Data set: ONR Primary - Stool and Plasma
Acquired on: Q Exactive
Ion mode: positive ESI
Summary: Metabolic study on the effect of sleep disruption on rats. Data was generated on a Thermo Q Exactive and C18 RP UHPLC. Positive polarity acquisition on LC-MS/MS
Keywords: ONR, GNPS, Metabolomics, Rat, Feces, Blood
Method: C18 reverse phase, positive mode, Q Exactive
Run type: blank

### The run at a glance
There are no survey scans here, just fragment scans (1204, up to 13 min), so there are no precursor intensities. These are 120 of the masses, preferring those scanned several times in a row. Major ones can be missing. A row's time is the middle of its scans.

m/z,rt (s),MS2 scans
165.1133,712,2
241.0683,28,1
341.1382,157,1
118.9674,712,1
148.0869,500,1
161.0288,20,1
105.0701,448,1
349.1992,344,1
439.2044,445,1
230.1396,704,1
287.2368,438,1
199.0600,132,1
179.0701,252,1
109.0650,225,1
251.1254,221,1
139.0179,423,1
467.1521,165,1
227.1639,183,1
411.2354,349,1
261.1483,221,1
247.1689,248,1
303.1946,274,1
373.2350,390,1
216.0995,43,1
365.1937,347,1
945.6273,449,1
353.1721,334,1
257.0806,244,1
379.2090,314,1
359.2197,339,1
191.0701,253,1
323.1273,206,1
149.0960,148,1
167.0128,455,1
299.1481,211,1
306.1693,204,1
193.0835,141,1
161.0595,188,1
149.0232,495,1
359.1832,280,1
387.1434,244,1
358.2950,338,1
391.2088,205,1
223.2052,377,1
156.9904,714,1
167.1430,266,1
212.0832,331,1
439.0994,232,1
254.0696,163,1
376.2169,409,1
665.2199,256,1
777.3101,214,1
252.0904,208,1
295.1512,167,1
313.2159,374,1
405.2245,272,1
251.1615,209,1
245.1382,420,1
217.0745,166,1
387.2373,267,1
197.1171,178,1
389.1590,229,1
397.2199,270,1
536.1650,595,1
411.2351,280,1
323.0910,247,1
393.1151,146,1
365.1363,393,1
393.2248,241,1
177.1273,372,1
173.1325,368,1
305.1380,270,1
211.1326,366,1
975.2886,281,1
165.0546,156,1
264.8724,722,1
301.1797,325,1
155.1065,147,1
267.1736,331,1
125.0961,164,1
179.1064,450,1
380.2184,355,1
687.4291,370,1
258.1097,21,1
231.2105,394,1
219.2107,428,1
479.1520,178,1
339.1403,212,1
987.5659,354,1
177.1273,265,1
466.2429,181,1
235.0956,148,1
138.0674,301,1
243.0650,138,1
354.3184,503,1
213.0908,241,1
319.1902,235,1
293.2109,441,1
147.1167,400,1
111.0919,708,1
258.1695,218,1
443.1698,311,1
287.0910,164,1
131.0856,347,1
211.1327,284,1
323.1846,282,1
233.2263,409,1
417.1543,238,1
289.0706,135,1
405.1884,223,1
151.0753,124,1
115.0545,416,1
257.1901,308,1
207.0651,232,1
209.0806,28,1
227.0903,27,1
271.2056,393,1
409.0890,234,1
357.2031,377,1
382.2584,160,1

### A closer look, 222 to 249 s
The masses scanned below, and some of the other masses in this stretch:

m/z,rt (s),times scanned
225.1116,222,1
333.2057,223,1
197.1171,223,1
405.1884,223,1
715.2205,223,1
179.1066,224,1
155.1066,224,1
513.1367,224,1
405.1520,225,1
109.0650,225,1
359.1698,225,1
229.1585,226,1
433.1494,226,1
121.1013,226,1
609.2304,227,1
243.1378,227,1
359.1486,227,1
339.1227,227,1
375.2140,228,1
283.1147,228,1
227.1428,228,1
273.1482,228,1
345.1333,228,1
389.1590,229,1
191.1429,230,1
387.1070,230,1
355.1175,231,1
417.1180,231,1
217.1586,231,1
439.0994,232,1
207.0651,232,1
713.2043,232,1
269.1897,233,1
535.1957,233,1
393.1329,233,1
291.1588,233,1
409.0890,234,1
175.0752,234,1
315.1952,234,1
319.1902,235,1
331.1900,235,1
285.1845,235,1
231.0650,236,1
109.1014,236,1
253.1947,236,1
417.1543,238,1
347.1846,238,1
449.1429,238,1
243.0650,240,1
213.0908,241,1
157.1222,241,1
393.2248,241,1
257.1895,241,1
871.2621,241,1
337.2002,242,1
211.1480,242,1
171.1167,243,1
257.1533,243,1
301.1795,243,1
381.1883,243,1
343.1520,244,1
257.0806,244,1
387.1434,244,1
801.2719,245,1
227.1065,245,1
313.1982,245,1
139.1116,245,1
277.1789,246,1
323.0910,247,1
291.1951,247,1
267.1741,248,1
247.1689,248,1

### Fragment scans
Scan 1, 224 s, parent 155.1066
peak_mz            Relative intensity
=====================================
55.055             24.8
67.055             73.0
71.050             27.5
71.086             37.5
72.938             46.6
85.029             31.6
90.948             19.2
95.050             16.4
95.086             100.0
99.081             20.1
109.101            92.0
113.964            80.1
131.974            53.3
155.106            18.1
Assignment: The ion is C9H15O2+.
Peaks:
  155.106 C9H15O2+ (precursor)
  109.101 C8H13+
  99.081 C6H11O+
  95.086 C7H11+
  95.050 C6H7O+
  85.029 C4H5O2+
  71.086 C5H11+
  71.050 C4H7O+
  67.055 C5H7+
  55.055 C4H7+
Possible structures (probability):
  5-pentyl-3H-furan-2-one, CCCCCC1=CCC(=O)O1 as [M+H]+, p=10%
  4-oxononanoic acid, CCCCCC(=O)CCC(=O)O as [M+H-H2O]+, p=6%
  other, p=84%

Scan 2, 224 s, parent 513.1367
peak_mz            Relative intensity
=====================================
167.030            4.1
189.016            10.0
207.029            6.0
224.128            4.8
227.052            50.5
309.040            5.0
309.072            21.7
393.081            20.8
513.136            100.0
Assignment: The ion is C24H26NaO11+.
Peaks:
  513.136 C24H26NaO11+ (precursor)
  393.081 C16H18NaO10+
  309.040 C17H9O6+
  227.052 C8H12NaO6+
  207.029 C10H7O5+
  189.016 C8H6NaO4+

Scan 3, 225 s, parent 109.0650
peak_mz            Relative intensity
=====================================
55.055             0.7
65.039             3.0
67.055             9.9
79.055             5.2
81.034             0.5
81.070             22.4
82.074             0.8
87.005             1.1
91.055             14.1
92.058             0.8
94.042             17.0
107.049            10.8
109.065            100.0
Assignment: C7H9O+; most likely C7H8O as [M+H]+. No structure assigned.
Peaks:
  109.065 C7H9O+ (precursor)
  94.042 C6H6O+•
  91.055 C7H7+
  81.070 C6H9+
  79.055 C6H7+
  67.055 C5H7+
  65.039 C5H5+
Possible structures for C7H8O [M+H]+ (probability):
  p-cresol, Cc1ccc(O)cc1, p=9%
  O-Cresol, Cc1ccccc1O, p=9%
  Cc1cccc(O)c1, p=5%
  Benzyl alcohol, OCc1ccccc1, p=4%
  other, p=73%

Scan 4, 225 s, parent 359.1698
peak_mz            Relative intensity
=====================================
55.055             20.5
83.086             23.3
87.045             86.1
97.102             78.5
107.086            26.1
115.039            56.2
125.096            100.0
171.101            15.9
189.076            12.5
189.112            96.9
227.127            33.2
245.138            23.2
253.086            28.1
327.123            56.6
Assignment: Ion formula probably C17H27O8+.
Peaks:
  189.112 C9H17O4+
  189.076 C8H13O5+
  171.101 C9H15O3+
  125.096 C8H13O+
  115.039 C5H7O3+
  107.086 C8H11+
  97.102 C7H13+
  87.045 C4H7O2+
  83.086 C6H11+
  55.055 C4H7+

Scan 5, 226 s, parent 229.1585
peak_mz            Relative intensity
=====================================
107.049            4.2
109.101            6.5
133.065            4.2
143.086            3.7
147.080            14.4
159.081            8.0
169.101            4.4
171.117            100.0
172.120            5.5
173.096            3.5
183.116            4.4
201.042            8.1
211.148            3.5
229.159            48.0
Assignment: The ion is C16H21O+.
Peaks:
  229.159 C16H21O+ (precursor)
  171.117 C13H15+
  169.101 C13H13+
  159.081 C11H11O+
  147.080 C10H11O+
  133.065 C9H9O+
  109.101 C8H13+
  107.049 C7H7O+

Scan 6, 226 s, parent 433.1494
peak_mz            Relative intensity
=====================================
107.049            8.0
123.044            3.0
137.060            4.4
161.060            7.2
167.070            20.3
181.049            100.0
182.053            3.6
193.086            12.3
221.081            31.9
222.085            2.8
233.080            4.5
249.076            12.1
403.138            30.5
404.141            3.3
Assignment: C22H25O9+; most likely C22H24O9 as [M+H]+. No structure assigned.
Peaks:
  249.076 C13H13O5+
  233.080 C13H13O4+
  221.081 C12H13O4+
  193.086 C11H13O3+
  181.049 C9H9O4+
  167.070 C9H11O3+
  161.060 C10H9O2+
  137.060 C8H9O2+
  107.049 C7H7O+
Possible structures for C22H24O9 [M+H]+ (probability):
  C=C(C(=O)c1cc(OC)c(O)c(OC)c1)C(CO)C(=O)c1cc(OC)c(O)c(OC)c1, p=18%
  COc1cc(C2OC(=O)C3C(c4cc(OC)c(O)c(OC)c4)OCC23)cc(OC)c1O (in silico), p=9%
  other, p=73%

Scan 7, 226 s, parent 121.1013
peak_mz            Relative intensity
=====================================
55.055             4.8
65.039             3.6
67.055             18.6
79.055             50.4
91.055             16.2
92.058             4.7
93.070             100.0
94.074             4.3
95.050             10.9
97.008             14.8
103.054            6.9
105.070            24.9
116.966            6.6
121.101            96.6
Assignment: The ion is C9H13+.
Peaks:
  121.101 C9H13+ (precursor)
  105.070 C8H9+
  93.070 C7H9+
  91.055 C7H7+
  79.055 C6H7+
  67.055 C5H7+
  55.055 C4H7+

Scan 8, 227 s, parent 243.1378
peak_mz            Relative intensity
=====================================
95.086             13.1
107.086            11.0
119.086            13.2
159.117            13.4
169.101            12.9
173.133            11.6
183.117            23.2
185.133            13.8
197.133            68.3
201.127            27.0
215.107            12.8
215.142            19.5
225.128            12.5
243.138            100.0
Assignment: The ion is C16H19O2+.
Peaks:
  243.138 C16H19O2+ (precursor)
  225.128 C16H17O+
  215.107 C14H15O2+
  201.127 C14H17O+
  197.133 C15H17+
  185.133 C14H17+
  183.117 C14H15+
  173.133 C13H17+
  169.101 C13H13+
  159.117 C12H15+
  119.086 C9H11+
  107.086 C8H11+
  95.086 C7H11+

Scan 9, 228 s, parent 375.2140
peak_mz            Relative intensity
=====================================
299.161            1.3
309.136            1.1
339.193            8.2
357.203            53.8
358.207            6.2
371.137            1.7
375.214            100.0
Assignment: C20H32NaO5+; most likely C20H32O5 as [M+Na]+. No structure assigned.
Peaks:
  375.214 C20H32NaO5+ (precursor)
  357.203 C20H30NaO4+
Possible structures for C20H32O5 [M+Na]+ (probability):
  Prostaglandin E2, CCCCCC(O)C=CC1C(O)CC(=O)C1CC=CCCCC(=O)O, p=14%
  PGI2, CCCCCC(O)C=CC1C(O)CC2OC(=CCCCC(=O)O)CC21, p=11%
  CC1=CC(=O)CC(C)(O)C2C(O)CC(C)(O)C2C(=O)C(C(C)C)CC1, p=5%
  other, p=70%

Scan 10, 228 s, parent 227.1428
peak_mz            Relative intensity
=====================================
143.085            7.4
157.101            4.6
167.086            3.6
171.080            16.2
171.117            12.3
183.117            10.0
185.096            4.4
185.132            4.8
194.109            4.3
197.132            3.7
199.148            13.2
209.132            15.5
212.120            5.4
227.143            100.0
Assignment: The ion is C16H19O+.
Peaks:
  227.143 C16H19O+ (precursor)
  212.120 C15H16O+•
  209.132 C16H17+
  199.148 C15H19+
  197.132 C15H17+
  194.109 C15H14+•
  185.096 C13H13O+
  183.117 C14H15+
  171.117 C13H15+
  171.080 C12H11O+
  167.086 C13H11+
  157.101 C12H13+
  143.085 C11H11+

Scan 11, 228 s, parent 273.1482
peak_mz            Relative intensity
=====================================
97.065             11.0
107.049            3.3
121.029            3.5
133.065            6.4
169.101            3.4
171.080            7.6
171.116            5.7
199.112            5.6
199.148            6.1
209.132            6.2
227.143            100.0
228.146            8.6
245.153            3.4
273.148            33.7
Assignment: The ion is C17H21O3+.
Peaks:
  273.148 C17H21O3+ (precursor)
  227.143 C16H19O+
  209.132 C16H17+
  199.112 C14H15O+
  171.116 C13H15+
  171.080 C12H11O+
  133.065 C9H9O+
  97.065 C6H9O+

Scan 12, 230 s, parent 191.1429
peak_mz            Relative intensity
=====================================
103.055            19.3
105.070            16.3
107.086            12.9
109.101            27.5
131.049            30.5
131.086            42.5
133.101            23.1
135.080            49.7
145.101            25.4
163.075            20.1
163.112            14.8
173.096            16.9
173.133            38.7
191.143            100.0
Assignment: The ion is C13H19O+. Possibly formed in the source.
Peaks:
  191.143 C13H19O+ (precursor)
  173.133 C13H17+
  163.112 C11H15O+
  145.101 C11H13+
  135.080 C9H11O+
  133.101 C10H13+
  131.086 C10H11+
  109.101 C8H13+
  107.086 C8H11+
  105.070 C8H9+
  103.055 C8H7+

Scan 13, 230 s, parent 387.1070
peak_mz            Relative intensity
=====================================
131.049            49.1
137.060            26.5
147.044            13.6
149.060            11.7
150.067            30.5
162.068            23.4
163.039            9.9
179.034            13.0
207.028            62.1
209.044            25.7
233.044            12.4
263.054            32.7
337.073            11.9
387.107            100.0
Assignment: C20H19O8+; most likely C20H18O8 as [M+H]+. No structure assigned.
Peaks:
  387.107 C20H19O8+ (precursor)
  337.073 C19H13O6+
  233.044 C12H9O5+
  209.044 C10H9O5+
  207.028 C10H7O5+
  179.034 C9H7O4+
  163.039 C9H7O3+
  162.068 C10H10O2+•
  150.067 C9H10O2+•
  149.060 C9H9O2+
  147.044 C9H7O2+
  137.060 C8H9O2+
  131.049 C9H7O+
Possible structures for C20H18O8 [M+H]+ (probability):
  Cleomiscosin B, COc1cc(C2Oc3c(c(OC)cc4ccc(=O)oc34)OC2CO)ccc1O, p=13%
  Cleomiscosin A, COc1cc(C2Oc3c(OC)cc4ccc(=O)oc4c3OC2CO)ccc1O, p=12%
  other, p=75%

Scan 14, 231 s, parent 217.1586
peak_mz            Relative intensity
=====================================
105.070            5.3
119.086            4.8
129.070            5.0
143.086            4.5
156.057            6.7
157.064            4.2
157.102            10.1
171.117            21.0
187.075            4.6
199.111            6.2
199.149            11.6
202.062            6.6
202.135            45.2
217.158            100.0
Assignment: The ion is C15H21O+.
Peaks:
  217.158 C15H21O+ (precursor)
  202.135 C14H18O+•
  199.149 C15H19+
  171.117 C13H15+
  157.102 C12H13+
  143.086 C11H11+
  129.070 C10H9+
  119.086 C9H11+
  105.070 C8H9+

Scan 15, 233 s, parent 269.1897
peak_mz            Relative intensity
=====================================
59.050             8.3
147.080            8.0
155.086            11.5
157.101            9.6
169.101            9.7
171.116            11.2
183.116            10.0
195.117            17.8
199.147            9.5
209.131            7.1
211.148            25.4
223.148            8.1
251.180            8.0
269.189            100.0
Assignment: The ion is C19H25O+.
Peaks:
  269.189 C19H25O+ (precursor)
  251.180 C19H23+
  223.148 C17H19+
  211.148 C16H19+
  195.117 C15H15+
  171.116 C13H15+
  169.101 C13H13+
  157.101 C12H13+
  155.086 C12H11+
  147.080 C10H11O+
  59.050 C3H7O+

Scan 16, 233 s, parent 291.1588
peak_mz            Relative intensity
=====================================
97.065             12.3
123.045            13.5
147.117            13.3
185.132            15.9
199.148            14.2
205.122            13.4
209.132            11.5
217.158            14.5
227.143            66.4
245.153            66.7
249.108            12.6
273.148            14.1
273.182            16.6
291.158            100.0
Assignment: C17H23O4+; most likely C17H22O4 as [M+H]+. No structure assigned.
Peaks:
  291.158 C17H23O4+ (precursor)
  273.148 C17H21O3+
  245.153 C16H21O2+
  227.143 C16H19O+
  217.158 C15H21O+
  199.148 C15H19+
  185.132 C14H17+
  147.117 C11H15+
  123.045 C7H7O2+
  97.065 C6H9O+

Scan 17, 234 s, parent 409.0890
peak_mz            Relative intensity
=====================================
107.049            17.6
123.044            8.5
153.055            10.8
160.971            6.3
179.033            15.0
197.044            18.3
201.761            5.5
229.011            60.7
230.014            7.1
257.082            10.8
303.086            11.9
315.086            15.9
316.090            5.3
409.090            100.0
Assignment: Comes out with scan 13, and the two masses fit one molecule, C20H18O8, as [M+H]+ there and [M+Na]+ here. [M+Na]+ of C20H18O8; probably Cleomiscosin A, COc1cc(C2Oc3c(OC)cc4ccc(=O)oc4c3OC2CO)ccc1O or a near isomer. Class: Coumarinolignans.
Peaks:
  409.090 C20H18NaO8+ (precursor)
  315.086 C17H15O6+
  257.082 C15H13O4+
  229.011 C10H6NaO5+
  197.044 C9H9O5+
  179.033 C9H7O4+
  153.055 C8H9O3+
  123.044 C7H7O2+
  107.049 C7H7O+
Possible structures for C20H18O8 [M+Na]+ (probability):
  Cleomiscosin A, COc1cc(C2Oc3c(OC)cc4ccc(=O)oc4c3OC2CO)ccc1O, p=19%
  Cleomiscosin B, COc1cc(C2Oc3c(c(OC)cc4ccc(=O)oc34)OC2CO)ccc1O, p=6%
  other, p=75%

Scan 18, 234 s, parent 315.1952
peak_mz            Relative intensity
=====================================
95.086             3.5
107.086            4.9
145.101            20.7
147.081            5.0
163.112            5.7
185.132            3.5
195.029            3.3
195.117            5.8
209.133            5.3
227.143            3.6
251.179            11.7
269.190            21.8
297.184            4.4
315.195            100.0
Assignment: The ion is C20H27O3+.
Peaks:
  315.195 C20H27O3+ (precursor)
  269.190 C19H25O+
  251.179 C19H23+
  227.143 C16H19O+
  209.133 C16H17+
  195.117 C15H15+
  185.132 C14H17+
  163.112 C11H15O+
  147.081 C10H11O+
  145.101 C11H13+
  107.086 C8H11+
  95.086 C7H11+

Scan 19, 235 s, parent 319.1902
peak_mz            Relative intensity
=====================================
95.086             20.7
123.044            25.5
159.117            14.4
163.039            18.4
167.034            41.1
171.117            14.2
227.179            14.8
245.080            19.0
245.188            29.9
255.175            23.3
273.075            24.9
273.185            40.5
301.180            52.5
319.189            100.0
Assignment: The ion is C19H27O4+.
Peaks:
  319.189 C19H27O4+ (precursor)
  301.180 C19H25O3+
  255.175 C18H23O+
  227.179 C17H23+
  171.117 C13H15+
  167.034 C8H7O4+
  163.039 C9H7O3+
  159.117 C12H15+
  123.044 C7H7O2+
  95.086 C7H11+
Possible structures for C19H26O4 [M+H]+ (probability):
  CC1CCC2C(C)CC3C4C(C)(C)OC(=O)C4(C)C(=O)C23C1=O, p=24%
  elisabanolide, CC1CCC2C(C)C3CC2(C1=O)C(=O)C1(C)C(=O)OC(C)(C)C31, p=9%
  other, p=67%

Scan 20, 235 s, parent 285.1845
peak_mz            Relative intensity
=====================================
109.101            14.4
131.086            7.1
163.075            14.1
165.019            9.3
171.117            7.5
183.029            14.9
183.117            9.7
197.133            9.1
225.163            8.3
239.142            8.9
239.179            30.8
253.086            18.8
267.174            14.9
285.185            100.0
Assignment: The ion is C19H25O2+.
Peaks:
  285.185 C19H25O2+ (precursor)
  239.179 C18H23+
  225.163 C17H21+
  197.133 C15H17+
  183.117 C14H15+
  171.117 C13H15+
  163.075 C10H11O2+
  131.086 C10H11+
  109.101 C8H13+

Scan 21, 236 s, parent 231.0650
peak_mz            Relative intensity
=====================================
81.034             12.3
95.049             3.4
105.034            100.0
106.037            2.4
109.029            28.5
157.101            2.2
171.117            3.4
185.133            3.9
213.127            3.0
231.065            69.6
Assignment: C13H11O4+; most likely C13H10O4 as [M+H]+. No structure assigned.
Peaks:
  231.065 C13H11O4+ (precursor)
  109.029 C6H5O2+
  105.034 C7H5O+
  81.034 C5H5O+
Possible structures for C13H10O4 [M+H]+ (probability):
  (4-oxopyran-2-yl)methyl benzoate, O=C(OCc1cc(=O)cco1)c1ccccc1, p=6%
  (5-formylfuran-2-yl)methyl benzoate, O=Cc1ccc(COC(=O)c2ccccc2)o1, p=5%
  other, p=89%

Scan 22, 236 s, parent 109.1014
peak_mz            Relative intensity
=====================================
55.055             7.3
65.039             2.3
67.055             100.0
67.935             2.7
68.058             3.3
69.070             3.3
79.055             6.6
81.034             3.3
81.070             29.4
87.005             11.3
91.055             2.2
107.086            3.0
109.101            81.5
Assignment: The ion is C8H13+. Possibly formed in the source.
Peaks:
  109.101 C8H13+ (precursor)
  81.070 C6H9+
  79.055 C6H7+
  67.055 C5H7+
  55.055 C4H7+

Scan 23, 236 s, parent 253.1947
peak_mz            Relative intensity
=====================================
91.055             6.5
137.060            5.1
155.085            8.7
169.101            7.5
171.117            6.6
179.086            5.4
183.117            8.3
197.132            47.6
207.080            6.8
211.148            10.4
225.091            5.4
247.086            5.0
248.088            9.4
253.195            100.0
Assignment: The ion is C19H25+.
Peaks:
  253.195 C19H25+ (precursor)
  211.148 C16H19+
  197.132 C15H17+
  183.117 C14H15+
  171.117 C13H15+
  169.101 C13H13+
  155.085 C12H11+
  91.055 C7H7+

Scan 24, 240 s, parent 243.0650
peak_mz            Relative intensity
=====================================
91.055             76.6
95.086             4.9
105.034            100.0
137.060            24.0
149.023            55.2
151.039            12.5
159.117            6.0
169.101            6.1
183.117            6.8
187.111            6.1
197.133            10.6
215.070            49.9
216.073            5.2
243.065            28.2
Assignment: C14H11O4+; most likely C14H10O4 as [M+H]+. No structure assigned.
Peaks:
  243.065 C14H11O4+ (precursor)
  215.070 C13H11O3+
  151.039 C8H7O3+
  149.023 C8H5O3+
  105.034 C7H5O+
  91.055 C7H7+
Possible structures for C14H10O4 [M+H]+ (probability):
  Benzoyl peroxide, O=C(OOC(=O)c1ccccc1)c1ccccc1, p=34%
  other, p=66%

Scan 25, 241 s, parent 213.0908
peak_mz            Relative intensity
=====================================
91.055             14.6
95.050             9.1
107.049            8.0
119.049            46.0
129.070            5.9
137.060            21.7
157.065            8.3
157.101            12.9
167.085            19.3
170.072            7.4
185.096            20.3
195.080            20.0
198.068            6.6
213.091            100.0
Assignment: The ion is C14H13O2+.
Peaks:
  213.091 C14H13O2+ (precursor)
  198.068 C13H10O2+•
  195.080 C14H11O+
  185.096 C13H13O+
  170.072 C12H10O+•
  167.085 C13H11+
  157.101 C12H13+
  157.065 C11H9O+
  137.060 C8H9O2+
  129.070 C10H9+
  119.049 C8H7O+
  107.049 C7H7O+
  95.050 C6H7O+
  91.055 C7H7+

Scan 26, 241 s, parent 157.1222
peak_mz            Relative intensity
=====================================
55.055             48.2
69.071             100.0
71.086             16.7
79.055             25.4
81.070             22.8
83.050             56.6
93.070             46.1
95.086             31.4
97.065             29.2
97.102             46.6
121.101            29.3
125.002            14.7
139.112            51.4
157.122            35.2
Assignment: [M+H]+ of C9H16O2; a weak lead is Delta-nonalactone, CCCCC1CCCC(=O)O1 or something close to it. Class: Lactones.
Peaks:
  157.122 C9H17O2+ (precursor)
  139.112 C9H15O+
  121.101 C9H13+
  97.102 C7H13+
  97.065 C6H9O+
  95.086 C7H11+
  93.070 C7H9+
  83.050 C5H7O+
  81.070 C6H9+
  79.055 C6H7+
  71.086 C5H11+
  69.071 C5H9+
  55.055 C4H7+
Possible structures for C9H16O2 [M+H]+ (probability):
  Delta-nonalactone, CCCCC1CCCC(=O)O1, p=28%
  -Nonanolactone, CCCCCC1CCC(=O)O1, p=14%
  3-Methyl-4-octanolide, CCCCC1OC(=O)CC1C, p=5%
  4-Hydroxynonenal, CCCCCC(O)C=CC=O, p=3%
  other, p=50%

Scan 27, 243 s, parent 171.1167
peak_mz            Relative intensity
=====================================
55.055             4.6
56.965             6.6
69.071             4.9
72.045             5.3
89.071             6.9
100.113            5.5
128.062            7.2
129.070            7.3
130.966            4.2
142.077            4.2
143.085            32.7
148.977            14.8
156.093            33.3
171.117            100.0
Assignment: The ion is C13H15+.
Peaks:
  171.117 C13H15+ (precursor)
  156.093 C12H12+•
  143.085 C11H11+
  142.077 C11H10+•
  129.070 C10H9+
  128.062 C10H8+•
  69.071 C5H9+
  55.055 C4H7+

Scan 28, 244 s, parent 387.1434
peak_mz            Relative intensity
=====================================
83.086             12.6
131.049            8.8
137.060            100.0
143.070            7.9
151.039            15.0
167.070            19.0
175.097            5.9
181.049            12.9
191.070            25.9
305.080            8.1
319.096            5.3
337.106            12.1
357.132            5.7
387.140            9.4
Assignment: The ion is C21H23O7+.
Peaks:
  387.140 C21H23O7+ (precursor)
  191.070 C11H11O3+
  181.049 C9H9O4+
  175.097 C8H15O4+
  167.070 C9H11O3+
  151.039 C8H7O3+
  143.070 C7H11O3+
  137.060 C8H9O2+
  131.049 C9H7O+
  83.086 C6H11+

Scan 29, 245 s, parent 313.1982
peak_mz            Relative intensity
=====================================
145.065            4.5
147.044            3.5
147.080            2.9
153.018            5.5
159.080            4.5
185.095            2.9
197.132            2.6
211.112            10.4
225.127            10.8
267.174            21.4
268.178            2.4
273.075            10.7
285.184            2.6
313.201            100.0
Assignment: No confident formula. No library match.

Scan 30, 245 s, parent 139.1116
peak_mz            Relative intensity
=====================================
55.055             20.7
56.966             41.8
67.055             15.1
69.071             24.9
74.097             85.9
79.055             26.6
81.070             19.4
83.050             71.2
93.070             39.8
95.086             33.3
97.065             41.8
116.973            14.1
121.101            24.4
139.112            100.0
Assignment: Elutes with scan 26, and together they fit one molecule, C9H16O2, as [M+H]+ there and [M+H-H2O]+ here. So this ion is probably C9H15O+.
Peaks:
  139.112 C9H15O+ (precursor)
  121.101 C9H13+
  97.065 C6H9O+
  95.086 C7H11+
  93.070 C7H9+
  83.050 C5H7O+
  81.070 C6H9+
  79.055 C6H7+
  69.071 C5H9+
  67.055 C5H7+
  55.055 C4H7+
Possible structures for C9H14O [M+H]+ (probability):
  2,4-Nonadienal, CCCCC=CC=CC=O, p=28%
  7-methylocta-2,4-dienal, CC(C)CC=CC=CC=O, p=3%
  other, p=69%

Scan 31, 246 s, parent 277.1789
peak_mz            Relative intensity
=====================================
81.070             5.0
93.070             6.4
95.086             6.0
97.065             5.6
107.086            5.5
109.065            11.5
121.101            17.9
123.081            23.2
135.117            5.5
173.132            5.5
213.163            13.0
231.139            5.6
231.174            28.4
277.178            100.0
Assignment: Precursor loses CH2O2 to 231.174, CH2O2 + H2O to 213.163. Fragments with one fitting formula: 135.117 C10H15+, 123.081 C8H11O+, 121.101 C9H13+, 109.065 C7H9O+, 107.086 C8H11+, 97.065 C6H9O+, 95.086 C7H11+, 93.070 C7H9+, 81.070 C6H9+. No confident formula. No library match.

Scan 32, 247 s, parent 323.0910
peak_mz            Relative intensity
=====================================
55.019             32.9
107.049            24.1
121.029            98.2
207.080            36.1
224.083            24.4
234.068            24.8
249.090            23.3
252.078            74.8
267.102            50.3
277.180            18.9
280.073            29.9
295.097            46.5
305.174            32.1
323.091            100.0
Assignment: The ion is C19H15O5+.
Peaks:
  323.091 C19H15O5+ (precursor)
  295.097 C18H15O4+
  280.073 C17H12O4+•
  267.102 C17H15O3+
  234.068 C16H10O2+•
  224.083 C15H12O2+•
  207.080 C15H11O+
  121.029 C7H5O2+
  107.049 C7H7O+
  55.019 C3H3O+

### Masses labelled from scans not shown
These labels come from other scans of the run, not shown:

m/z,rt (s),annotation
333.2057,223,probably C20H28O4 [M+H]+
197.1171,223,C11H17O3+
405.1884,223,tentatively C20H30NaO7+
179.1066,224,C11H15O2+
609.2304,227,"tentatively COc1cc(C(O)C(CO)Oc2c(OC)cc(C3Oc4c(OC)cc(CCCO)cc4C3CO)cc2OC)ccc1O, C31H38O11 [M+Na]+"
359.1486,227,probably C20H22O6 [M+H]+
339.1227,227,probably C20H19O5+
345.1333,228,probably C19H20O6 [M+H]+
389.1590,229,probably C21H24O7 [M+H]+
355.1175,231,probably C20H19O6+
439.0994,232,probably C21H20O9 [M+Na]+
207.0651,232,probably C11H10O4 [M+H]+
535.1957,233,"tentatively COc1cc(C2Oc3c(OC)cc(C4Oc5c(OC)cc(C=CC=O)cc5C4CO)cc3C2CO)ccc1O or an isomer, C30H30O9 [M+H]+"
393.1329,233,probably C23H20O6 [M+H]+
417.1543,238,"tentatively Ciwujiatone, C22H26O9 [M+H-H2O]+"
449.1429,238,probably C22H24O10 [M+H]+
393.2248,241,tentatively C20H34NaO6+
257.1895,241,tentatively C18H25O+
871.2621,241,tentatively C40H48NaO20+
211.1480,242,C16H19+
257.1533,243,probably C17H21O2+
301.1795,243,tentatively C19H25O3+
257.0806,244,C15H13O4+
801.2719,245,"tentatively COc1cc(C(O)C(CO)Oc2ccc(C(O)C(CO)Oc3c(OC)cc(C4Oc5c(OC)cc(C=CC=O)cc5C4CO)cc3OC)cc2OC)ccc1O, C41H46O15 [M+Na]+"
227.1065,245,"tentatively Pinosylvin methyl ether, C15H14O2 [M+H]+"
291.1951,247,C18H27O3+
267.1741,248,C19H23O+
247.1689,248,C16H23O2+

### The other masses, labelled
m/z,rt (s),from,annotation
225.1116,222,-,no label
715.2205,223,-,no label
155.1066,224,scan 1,C9H15O2+
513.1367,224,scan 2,C24H26NaO11+
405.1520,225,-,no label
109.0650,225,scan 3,probably C7H8O [M+H]+
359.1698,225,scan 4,tentatively C17H27O8+
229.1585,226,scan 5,C16H21O+
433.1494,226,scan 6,probably C22H24O9 [M+H]+
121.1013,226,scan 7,C9H13+
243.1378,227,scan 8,C16H19O2+
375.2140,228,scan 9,probably C20H32O5 [M+Na]+
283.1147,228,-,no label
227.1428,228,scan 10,C16H19O+
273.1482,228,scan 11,C17H21O3+
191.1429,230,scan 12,C13H19O+
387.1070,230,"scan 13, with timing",probably [M+H]+ of the molecule that gives 409.0890 (likely Cleomiscosin A or an isomer)
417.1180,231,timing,probably [M+H]+ of the molecule that gives 439.0994 (C21H20O9)
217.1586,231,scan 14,C15H21O+
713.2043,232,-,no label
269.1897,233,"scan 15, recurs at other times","C19H25O+ (perhaps background, or a peak's tail)"
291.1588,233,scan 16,probably C17H22O4 [M+H]+
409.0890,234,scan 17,"likely Cleomiscosin A or an isomer, C20H18O8 [M+Na]+"
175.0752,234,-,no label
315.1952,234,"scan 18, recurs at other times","C20H27O3+ (perhaps background, or a peak's tail)"
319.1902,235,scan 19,C19H27O4+
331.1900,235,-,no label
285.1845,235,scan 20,C19H25O2+
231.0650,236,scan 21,probably C13H10O4 [M+H]+
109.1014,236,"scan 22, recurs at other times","C8H13+ (perhaps background, or a peak's tail)"
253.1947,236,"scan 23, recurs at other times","C19H25+ (perhaps background, or a peak's tail)"
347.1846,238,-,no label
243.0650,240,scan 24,probably C14H10O4 [M+H]+
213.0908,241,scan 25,C14H13O2+
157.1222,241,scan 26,"tentatively Delta-nonalactone or an isomer, C9H16O2 [M+H]+"
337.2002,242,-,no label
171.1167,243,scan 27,C13H15+
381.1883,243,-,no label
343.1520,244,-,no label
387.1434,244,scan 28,C21H23O7+
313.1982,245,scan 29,no label
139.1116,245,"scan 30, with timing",probably [M+H-H2O]+ of the molecule that gives 157.1222 (tentatively Delta-nonalactone or an isomer)
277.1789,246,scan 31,no label
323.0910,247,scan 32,C19H15O5+

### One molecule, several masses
- At 232 s, 2 masses probably come from one molecule, C21H20O9: 439.0994 [M+Na]+ and 417.1180 [M+H]+.
- At 234 s, 2 masses probably come from one molecule, likely Cleomiscosin A or an isomer (C20H18O8): 409.0890 [M+Na]+ and 387.1070 [M+H]+.
- At 241 s, 2 masses probably come from one molecule, tentatively Delta-nonalactone or an isomer (C9H16O2): 157.1222 [M+H]+ and 139.1116 [M+H-H2O]+.